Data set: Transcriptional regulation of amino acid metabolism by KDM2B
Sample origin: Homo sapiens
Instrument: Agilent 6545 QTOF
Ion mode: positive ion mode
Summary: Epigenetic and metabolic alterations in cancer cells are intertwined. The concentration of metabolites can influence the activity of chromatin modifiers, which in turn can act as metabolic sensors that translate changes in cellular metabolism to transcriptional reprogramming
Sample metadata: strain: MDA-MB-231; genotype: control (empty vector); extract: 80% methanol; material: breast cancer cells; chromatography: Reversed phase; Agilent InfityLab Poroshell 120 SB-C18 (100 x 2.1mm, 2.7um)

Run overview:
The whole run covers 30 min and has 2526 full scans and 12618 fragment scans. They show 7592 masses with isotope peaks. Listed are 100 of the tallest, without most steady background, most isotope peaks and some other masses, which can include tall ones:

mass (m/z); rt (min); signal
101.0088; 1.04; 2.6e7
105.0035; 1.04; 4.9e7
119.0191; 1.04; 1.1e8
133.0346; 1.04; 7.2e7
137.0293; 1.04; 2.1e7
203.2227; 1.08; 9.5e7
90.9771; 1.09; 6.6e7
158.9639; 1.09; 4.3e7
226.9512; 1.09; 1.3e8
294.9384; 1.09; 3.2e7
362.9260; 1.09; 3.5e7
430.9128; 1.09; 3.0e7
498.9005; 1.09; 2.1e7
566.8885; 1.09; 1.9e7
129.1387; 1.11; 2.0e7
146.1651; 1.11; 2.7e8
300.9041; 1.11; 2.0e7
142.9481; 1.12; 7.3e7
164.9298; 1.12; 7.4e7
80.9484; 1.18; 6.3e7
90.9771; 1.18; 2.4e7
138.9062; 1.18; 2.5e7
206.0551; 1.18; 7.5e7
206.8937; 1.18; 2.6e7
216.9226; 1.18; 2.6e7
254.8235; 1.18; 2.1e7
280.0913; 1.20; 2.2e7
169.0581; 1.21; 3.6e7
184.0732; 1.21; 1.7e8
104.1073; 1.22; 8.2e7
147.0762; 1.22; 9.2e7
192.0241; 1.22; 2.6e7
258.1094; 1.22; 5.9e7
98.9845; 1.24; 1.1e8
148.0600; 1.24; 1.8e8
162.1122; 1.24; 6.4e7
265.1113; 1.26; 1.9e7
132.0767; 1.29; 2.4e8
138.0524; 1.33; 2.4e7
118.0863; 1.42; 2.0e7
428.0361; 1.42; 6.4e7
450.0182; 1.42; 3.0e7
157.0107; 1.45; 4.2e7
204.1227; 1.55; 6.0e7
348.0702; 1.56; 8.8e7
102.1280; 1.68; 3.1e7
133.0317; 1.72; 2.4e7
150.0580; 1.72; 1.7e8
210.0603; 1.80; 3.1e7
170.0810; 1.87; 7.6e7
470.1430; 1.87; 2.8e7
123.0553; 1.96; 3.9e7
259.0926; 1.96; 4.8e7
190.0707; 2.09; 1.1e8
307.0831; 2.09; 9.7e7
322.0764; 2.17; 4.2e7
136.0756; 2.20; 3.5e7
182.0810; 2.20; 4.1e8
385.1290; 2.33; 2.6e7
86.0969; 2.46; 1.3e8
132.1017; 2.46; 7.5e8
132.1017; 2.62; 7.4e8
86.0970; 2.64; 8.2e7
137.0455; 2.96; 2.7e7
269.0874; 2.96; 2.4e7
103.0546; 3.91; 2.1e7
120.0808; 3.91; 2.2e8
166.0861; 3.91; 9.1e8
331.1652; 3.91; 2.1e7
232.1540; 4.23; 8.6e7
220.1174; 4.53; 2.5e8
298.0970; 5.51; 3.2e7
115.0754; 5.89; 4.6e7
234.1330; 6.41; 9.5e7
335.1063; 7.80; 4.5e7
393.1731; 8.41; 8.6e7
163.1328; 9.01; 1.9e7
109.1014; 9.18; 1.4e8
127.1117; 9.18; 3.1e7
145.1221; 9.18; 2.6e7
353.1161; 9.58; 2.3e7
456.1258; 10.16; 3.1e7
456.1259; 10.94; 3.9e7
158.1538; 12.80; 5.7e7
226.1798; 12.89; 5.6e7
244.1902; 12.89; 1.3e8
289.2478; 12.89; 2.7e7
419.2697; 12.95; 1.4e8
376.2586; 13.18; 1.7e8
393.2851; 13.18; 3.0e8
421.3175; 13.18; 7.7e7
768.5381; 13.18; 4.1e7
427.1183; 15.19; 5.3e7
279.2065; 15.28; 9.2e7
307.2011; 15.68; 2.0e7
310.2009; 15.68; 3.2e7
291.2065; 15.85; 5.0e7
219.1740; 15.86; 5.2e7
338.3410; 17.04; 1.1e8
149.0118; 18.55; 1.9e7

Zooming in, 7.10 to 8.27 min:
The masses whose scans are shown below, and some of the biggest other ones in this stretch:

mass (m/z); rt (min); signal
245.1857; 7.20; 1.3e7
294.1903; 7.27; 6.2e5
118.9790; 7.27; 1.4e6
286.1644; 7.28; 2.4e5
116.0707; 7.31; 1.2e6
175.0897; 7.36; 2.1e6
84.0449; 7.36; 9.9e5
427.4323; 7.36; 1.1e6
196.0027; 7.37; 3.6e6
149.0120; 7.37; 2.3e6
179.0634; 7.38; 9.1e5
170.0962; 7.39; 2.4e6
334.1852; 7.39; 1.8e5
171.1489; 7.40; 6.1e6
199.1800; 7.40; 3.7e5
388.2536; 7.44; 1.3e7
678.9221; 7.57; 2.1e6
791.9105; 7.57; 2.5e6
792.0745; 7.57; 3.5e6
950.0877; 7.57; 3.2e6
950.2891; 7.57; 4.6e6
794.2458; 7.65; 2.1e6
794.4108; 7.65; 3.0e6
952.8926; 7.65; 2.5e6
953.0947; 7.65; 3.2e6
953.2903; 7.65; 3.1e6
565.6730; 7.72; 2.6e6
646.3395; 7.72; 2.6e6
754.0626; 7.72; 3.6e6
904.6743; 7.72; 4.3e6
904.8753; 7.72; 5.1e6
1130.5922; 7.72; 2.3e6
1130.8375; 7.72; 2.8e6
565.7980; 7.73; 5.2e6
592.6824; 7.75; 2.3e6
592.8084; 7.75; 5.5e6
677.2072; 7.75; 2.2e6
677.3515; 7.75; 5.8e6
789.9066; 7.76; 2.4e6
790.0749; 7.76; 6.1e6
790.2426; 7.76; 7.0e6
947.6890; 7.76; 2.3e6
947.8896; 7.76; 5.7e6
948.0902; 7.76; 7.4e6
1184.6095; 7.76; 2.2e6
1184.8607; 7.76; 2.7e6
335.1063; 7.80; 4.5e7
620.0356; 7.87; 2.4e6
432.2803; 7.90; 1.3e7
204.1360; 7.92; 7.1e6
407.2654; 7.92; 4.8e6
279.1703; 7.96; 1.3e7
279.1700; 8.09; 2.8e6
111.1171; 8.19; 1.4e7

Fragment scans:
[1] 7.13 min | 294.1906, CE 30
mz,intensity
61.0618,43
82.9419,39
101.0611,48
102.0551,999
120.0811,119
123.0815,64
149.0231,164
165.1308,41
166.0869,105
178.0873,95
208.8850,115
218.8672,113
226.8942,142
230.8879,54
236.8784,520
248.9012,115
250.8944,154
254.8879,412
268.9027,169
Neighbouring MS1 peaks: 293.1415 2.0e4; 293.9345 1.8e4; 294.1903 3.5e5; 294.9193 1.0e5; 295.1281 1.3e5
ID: Reads as inorganic or metal-containing ion. (p = 0.80)

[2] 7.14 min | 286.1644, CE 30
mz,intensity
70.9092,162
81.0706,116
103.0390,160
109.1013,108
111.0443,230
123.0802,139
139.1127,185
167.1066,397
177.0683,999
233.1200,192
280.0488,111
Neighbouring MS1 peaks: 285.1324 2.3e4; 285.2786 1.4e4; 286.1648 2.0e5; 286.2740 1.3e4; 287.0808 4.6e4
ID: Ion formula probably C14H24NO5+. Another ion of the same compound would help confirm this. Much of the strong signal is not assigned to this ion.

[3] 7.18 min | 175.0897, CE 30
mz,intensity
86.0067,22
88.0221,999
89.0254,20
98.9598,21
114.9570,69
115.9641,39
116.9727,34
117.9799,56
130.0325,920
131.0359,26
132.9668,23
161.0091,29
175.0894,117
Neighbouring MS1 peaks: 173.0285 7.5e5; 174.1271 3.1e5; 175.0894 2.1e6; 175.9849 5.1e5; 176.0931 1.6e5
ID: Ion C7H15N2OS+, likely [M+H]+ of C7H14N2OS; structure open. (p = 0.89).
Structure candidates for C7H14N2OS [M+H]+, most likely first: N,N-dimethylmorpholine-4-carbothioamide, CN(C)C(=S)N1CCOCC1 (37%) | not listed (63%)
Peak assignments: 175.0894: C7H15N2OS+ (precursor) | 130.0325: C5H8NOS+ loss of C2H7N | 88.0221: C3H6NS+ loss of C4H9NO

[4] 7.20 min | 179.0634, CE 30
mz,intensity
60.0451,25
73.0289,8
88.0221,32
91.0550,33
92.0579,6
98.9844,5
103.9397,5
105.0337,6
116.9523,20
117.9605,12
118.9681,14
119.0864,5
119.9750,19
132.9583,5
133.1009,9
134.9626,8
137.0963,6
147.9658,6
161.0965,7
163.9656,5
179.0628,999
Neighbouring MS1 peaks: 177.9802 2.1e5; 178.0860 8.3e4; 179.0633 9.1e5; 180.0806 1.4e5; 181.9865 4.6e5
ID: Reads as inorganic or metal-containing ion. A better scan would help confirm this. (p = 0.78)

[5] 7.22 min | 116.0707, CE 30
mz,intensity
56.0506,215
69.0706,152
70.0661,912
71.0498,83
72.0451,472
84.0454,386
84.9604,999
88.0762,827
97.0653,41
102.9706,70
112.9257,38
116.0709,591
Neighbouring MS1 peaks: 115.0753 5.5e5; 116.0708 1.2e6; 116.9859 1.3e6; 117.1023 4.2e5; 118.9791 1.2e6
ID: Ion C5H10NO2+, likely [M+H]+ of C5H9NO2; structure open. (p = 0.77).
Peak assignments: 116.0709: C5H10NO2+ (precursor) | 88.0762: C4H10NO+ loss of CO | 84.0454: C4H6NO+ loss of CH4O | 72.0451: C3H6NO+ loss of C2H4O | 71.0498: C4H7O+ loss of CH3NO | 70.0661: C4H8N+ loss of CH2O2 | 56.0506: C3H6N+ loss of C2H4O2

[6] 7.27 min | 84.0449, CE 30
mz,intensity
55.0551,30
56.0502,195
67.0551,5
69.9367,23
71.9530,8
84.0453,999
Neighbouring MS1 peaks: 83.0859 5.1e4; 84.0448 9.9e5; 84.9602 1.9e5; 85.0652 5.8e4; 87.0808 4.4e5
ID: Mass differences fit CO to 56.0502. Small ions: 56.0502 C3H6N+. Formula: undetermined. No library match.

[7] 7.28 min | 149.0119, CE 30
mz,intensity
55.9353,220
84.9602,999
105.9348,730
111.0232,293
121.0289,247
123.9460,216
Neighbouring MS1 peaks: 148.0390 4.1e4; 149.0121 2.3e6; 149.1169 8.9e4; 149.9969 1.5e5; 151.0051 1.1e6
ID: Reads as inorganic or metal-containing ion. (p = 0.80)

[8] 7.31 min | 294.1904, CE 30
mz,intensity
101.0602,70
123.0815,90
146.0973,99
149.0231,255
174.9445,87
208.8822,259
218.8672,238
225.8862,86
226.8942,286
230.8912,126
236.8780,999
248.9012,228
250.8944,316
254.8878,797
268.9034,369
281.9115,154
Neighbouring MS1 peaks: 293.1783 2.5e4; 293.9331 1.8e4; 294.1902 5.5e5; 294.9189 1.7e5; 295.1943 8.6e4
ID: Reads as inorganic or metal-containing ion. (p = 0.80)

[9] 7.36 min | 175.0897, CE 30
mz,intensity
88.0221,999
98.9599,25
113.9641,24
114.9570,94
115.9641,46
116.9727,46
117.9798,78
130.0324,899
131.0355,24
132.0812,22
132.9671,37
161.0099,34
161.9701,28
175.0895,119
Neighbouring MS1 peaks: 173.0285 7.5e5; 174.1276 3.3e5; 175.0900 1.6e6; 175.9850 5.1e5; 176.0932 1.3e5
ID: Ion C7H15N2OS+, likely [M+H]+ of C7H14N2OS; structure open. (p = 0.89).
Structure candidates for C7H14N2OS [M+H]+, most likely first: N,N-dimethylmorpholine-4-carbothioamide, CN(C)C(=S)N1CCOCC1 (37%) | not listed (63%)
Peak assignments: 175.0895: C7H15N2OS+ (precursor) | 130.0324: C5H8NOS+ loss of C2H7N | 88.0221: C3H6NS+ loss of C4H9NO

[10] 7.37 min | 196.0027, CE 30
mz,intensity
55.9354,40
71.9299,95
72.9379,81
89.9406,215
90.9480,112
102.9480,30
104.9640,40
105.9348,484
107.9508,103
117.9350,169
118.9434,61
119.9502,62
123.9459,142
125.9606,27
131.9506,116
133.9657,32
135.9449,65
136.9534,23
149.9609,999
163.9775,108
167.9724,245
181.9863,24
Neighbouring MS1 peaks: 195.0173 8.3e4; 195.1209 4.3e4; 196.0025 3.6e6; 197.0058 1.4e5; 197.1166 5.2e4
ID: Reads as inorganic or metal-containing ion. (p = 0.80)

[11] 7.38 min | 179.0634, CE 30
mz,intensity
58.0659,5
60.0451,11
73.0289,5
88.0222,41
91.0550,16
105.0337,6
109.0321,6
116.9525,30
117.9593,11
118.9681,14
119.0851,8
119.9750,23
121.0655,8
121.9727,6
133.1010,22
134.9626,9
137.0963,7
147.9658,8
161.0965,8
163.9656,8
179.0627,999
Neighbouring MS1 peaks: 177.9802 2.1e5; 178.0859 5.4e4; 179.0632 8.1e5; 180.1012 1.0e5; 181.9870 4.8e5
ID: Reads as inorganic or metal-containing ion. A better scan would help confirm this. (p = 0.78)

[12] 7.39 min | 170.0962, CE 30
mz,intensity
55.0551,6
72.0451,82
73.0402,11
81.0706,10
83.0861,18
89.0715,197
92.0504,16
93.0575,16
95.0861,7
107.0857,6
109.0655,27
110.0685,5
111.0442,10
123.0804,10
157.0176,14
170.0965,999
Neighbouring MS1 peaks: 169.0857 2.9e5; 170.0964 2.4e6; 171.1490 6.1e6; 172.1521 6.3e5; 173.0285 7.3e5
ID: Ion formula C12H12N+; adduct and structure open.

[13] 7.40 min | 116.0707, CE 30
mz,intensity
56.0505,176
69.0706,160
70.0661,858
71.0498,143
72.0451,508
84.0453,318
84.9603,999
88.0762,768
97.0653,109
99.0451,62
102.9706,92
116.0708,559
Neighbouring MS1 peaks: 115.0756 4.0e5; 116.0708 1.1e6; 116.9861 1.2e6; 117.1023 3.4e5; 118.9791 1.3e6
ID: Ion C5H10NO2+, likely [M+H]+ of C5H9NO2; structure open. (p = 0.77).
Peak assignments: 116.0708: C5H10NO2+ (precursor) | 99.0451: C5H7O2+ loss of NH3 | 88.0762: C4H10NO+ loss of CO | 84.0453: C4H6NO+ loss of CH4O | 72.0451: C3H6NO+ loss of C2H4O | 71.0498: C4H7O+ loss of CH3NO | 70.0661: C4H8N+ loss of CH2O2 | 56.0505: C3H6N+ loss of C2H4O2

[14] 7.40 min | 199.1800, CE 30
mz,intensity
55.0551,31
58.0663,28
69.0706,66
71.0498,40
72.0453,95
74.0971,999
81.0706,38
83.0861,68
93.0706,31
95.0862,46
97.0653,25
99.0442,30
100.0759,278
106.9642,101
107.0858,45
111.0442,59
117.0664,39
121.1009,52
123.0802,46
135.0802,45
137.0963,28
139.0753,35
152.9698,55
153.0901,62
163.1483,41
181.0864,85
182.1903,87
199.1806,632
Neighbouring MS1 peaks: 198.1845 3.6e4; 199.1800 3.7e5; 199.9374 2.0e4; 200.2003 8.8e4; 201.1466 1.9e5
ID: Ion C11H23N2O+, likely [M+H]+ of C11H22N2O; structure open. (p = 0.92). Likely class: Organic carbonic acids and derivatives.
Structure candidates for C11H22N2O [M+H]+, most likely first: 3-cyclohexyl-1,1-diethylurea, CCN(CC)C(=O)NC1CCCCC1 (16%) | not listed (84%)
Peak assignments: 199.1806: C11H23N2O+ (precursor) | 121.1009: C9H13+ | 107.0858: C8H11+ | 100.0759: C5H10NO+ loss of C6H13N | 95.0862: C7H11+ loss of C4H12N2O | 83.0861: C6H11+ loss of C5H12N2O | 74.0971: C4H12N+ loss of C7H11NO | 72.0453: C3H6NO+ loss of C8H17N | 71.0498: C4H7O+ loss of C7H16N2 | 69.0706: C5H9+ loss of C6H14N2O

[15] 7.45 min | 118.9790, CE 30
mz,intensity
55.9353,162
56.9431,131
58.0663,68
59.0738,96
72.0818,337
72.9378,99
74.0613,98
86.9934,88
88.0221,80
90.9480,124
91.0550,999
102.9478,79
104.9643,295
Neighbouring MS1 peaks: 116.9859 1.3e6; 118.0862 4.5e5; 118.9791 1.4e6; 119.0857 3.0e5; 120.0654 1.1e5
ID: Reads as inorganic or metal-containing ion. A better scan would help confirm this. (p = 0.78)

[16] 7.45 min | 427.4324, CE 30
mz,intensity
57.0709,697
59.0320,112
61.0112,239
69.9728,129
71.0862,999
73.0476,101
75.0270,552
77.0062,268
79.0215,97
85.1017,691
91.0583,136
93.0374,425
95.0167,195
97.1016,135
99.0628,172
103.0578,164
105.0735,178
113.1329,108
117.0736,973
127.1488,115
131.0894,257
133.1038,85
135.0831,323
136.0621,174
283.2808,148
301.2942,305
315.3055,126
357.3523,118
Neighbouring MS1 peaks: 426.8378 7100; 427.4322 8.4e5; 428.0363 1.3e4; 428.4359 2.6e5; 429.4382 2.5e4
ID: Small ions: 136.0621 C5H6N5+, 127.1488 C9H19+, 113.1329 C8H17+, 97.1016 C7H13+, 85.1017 C6H13+, 71.0862 C5H11+. Formula: undetermined. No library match.

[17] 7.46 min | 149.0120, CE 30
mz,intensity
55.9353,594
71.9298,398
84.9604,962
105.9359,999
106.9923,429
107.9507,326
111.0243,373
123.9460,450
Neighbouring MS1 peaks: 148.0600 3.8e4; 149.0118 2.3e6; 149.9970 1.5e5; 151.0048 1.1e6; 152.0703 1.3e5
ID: Reads as inorganic or metal-containing ion. (p = 0.80)

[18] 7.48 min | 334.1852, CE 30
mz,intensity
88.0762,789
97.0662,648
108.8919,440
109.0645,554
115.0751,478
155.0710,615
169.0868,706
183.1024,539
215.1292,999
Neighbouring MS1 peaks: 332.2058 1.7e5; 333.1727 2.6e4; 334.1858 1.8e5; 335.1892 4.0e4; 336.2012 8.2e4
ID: Ion formula probably C15H28NO7+. (p = 0.78).
Peak assignments: 215.1292: C11H19O4+ loss of C4H9NO3 | 183.1024: C10H15O3+ loss of C5H13NO4 | 169.0868: C9H13O3+ loss of C6H15NO4 | 155.0710: C8H11O3+ loss of C7H17NO4 | 115.0751: C6H11O2+ | 109.0645: C7H9O+ | 88.0762: C4H10NO+

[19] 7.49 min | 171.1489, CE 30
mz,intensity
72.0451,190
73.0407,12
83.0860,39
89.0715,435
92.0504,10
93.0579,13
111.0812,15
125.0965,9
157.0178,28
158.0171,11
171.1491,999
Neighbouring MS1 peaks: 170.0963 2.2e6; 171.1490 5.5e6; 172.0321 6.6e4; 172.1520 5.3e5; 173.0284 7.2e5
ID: [M+H]+ of C9H18N2O; best candidate, uncertain: 3-Cyclohexyl-1,1-dimethylurea, CN(C)C(=O)NC1CCCCC1. (p = 0.66).
Structure candidates for C9H18N2O [M+H]+, most likely first: 3-Cyclohexyl-1,1-dimethylurea, CN(C)C(=O)NC1CCCCC1 (66%) | not listed (34%)
Peak assignments: 171.1491: C9H19N2O+ (precursor) | 89.0715: C3H9N2O+ loss of C6H10 | 83.0860: C6H11+ loss of C3H8N2O | 72.0451: C3H6NO+ loss of C6H13N

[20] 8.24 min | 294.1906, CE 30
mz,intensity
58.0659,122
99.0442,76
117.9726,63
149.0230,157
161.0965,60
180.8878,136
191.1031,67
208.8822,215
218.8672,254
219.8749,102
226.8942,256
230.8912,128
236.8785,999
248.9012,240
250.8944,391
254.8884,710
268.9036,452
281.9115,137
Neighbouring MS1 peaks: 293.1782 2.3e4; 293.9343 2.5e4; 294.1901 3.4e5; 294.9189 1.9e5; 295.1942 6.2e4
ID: Reads as inorganic or metal-containing ion. (p = 0.80)

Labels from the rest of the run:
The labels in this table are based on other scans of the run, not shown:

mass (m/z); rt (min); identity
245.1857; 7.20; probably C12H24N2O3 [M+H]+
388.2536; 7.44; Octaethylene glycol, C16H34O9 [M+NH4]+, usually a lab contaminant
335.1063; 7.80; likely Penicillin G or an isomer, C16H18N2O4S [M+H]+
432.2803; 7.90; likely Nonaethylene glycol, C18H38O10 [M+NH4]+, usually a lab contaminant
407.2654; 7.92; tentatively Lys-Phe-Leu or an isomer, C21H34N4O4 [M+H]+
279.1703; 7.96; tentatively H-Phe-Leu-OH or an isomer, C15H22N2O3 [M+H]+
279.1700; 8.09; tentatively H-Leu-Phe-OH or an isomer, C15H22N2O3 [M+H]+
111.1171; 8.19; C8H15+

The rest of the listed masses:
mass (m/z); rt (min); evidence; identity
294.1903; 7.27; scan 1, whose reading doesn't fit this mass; no label
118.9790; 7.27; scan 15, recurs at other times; probably an inorganic or metal-containing ion (perhaps background, or a peak's tail)
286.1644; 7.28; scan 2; tentatively C14H24NO5+ (the spectrum may be mixed)
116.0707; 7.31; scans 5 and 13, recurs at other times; probably C5H9NO2 [M+H]+ (perhaps background, or a peak's tail)
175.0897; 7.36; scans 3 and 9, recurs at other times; probably C7H14N2OS [M+H]+ (perhaps background, or a peak's tail)
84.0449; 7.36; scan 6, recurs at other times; no label (perhaps background, or a peak's tail)
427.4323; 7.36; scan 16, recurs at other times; no label (perhaps background, or a peak's tail)
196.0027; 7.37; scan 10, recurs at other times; probably an inorganic or metal-containing ion (perhaps background, or a peak's tail)
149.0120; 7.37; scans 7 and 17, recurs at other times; probably an inorganic or metal-containing ion (perhaps background, or a peak's tail)
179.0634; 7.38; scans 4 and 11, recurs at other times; probably an inorganic or metal-containing ion (perhaps background, or a peak's tail)
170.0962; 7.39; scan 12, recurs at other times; probably C12H12N+ (perhaps background, or a peak's tail)
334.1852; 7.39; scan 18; tentatively C15H28NO7+
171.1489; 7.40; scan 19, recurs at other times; tentatively 3-Cyclohexyl-1,1-dimethylurea, C9H18N2O [M+H]+ (perhaps background, or a peak's tail)
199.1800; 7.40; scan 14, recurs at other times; probably C11H22N2O [M+H]+ (perhaps background, or a peak's tail)
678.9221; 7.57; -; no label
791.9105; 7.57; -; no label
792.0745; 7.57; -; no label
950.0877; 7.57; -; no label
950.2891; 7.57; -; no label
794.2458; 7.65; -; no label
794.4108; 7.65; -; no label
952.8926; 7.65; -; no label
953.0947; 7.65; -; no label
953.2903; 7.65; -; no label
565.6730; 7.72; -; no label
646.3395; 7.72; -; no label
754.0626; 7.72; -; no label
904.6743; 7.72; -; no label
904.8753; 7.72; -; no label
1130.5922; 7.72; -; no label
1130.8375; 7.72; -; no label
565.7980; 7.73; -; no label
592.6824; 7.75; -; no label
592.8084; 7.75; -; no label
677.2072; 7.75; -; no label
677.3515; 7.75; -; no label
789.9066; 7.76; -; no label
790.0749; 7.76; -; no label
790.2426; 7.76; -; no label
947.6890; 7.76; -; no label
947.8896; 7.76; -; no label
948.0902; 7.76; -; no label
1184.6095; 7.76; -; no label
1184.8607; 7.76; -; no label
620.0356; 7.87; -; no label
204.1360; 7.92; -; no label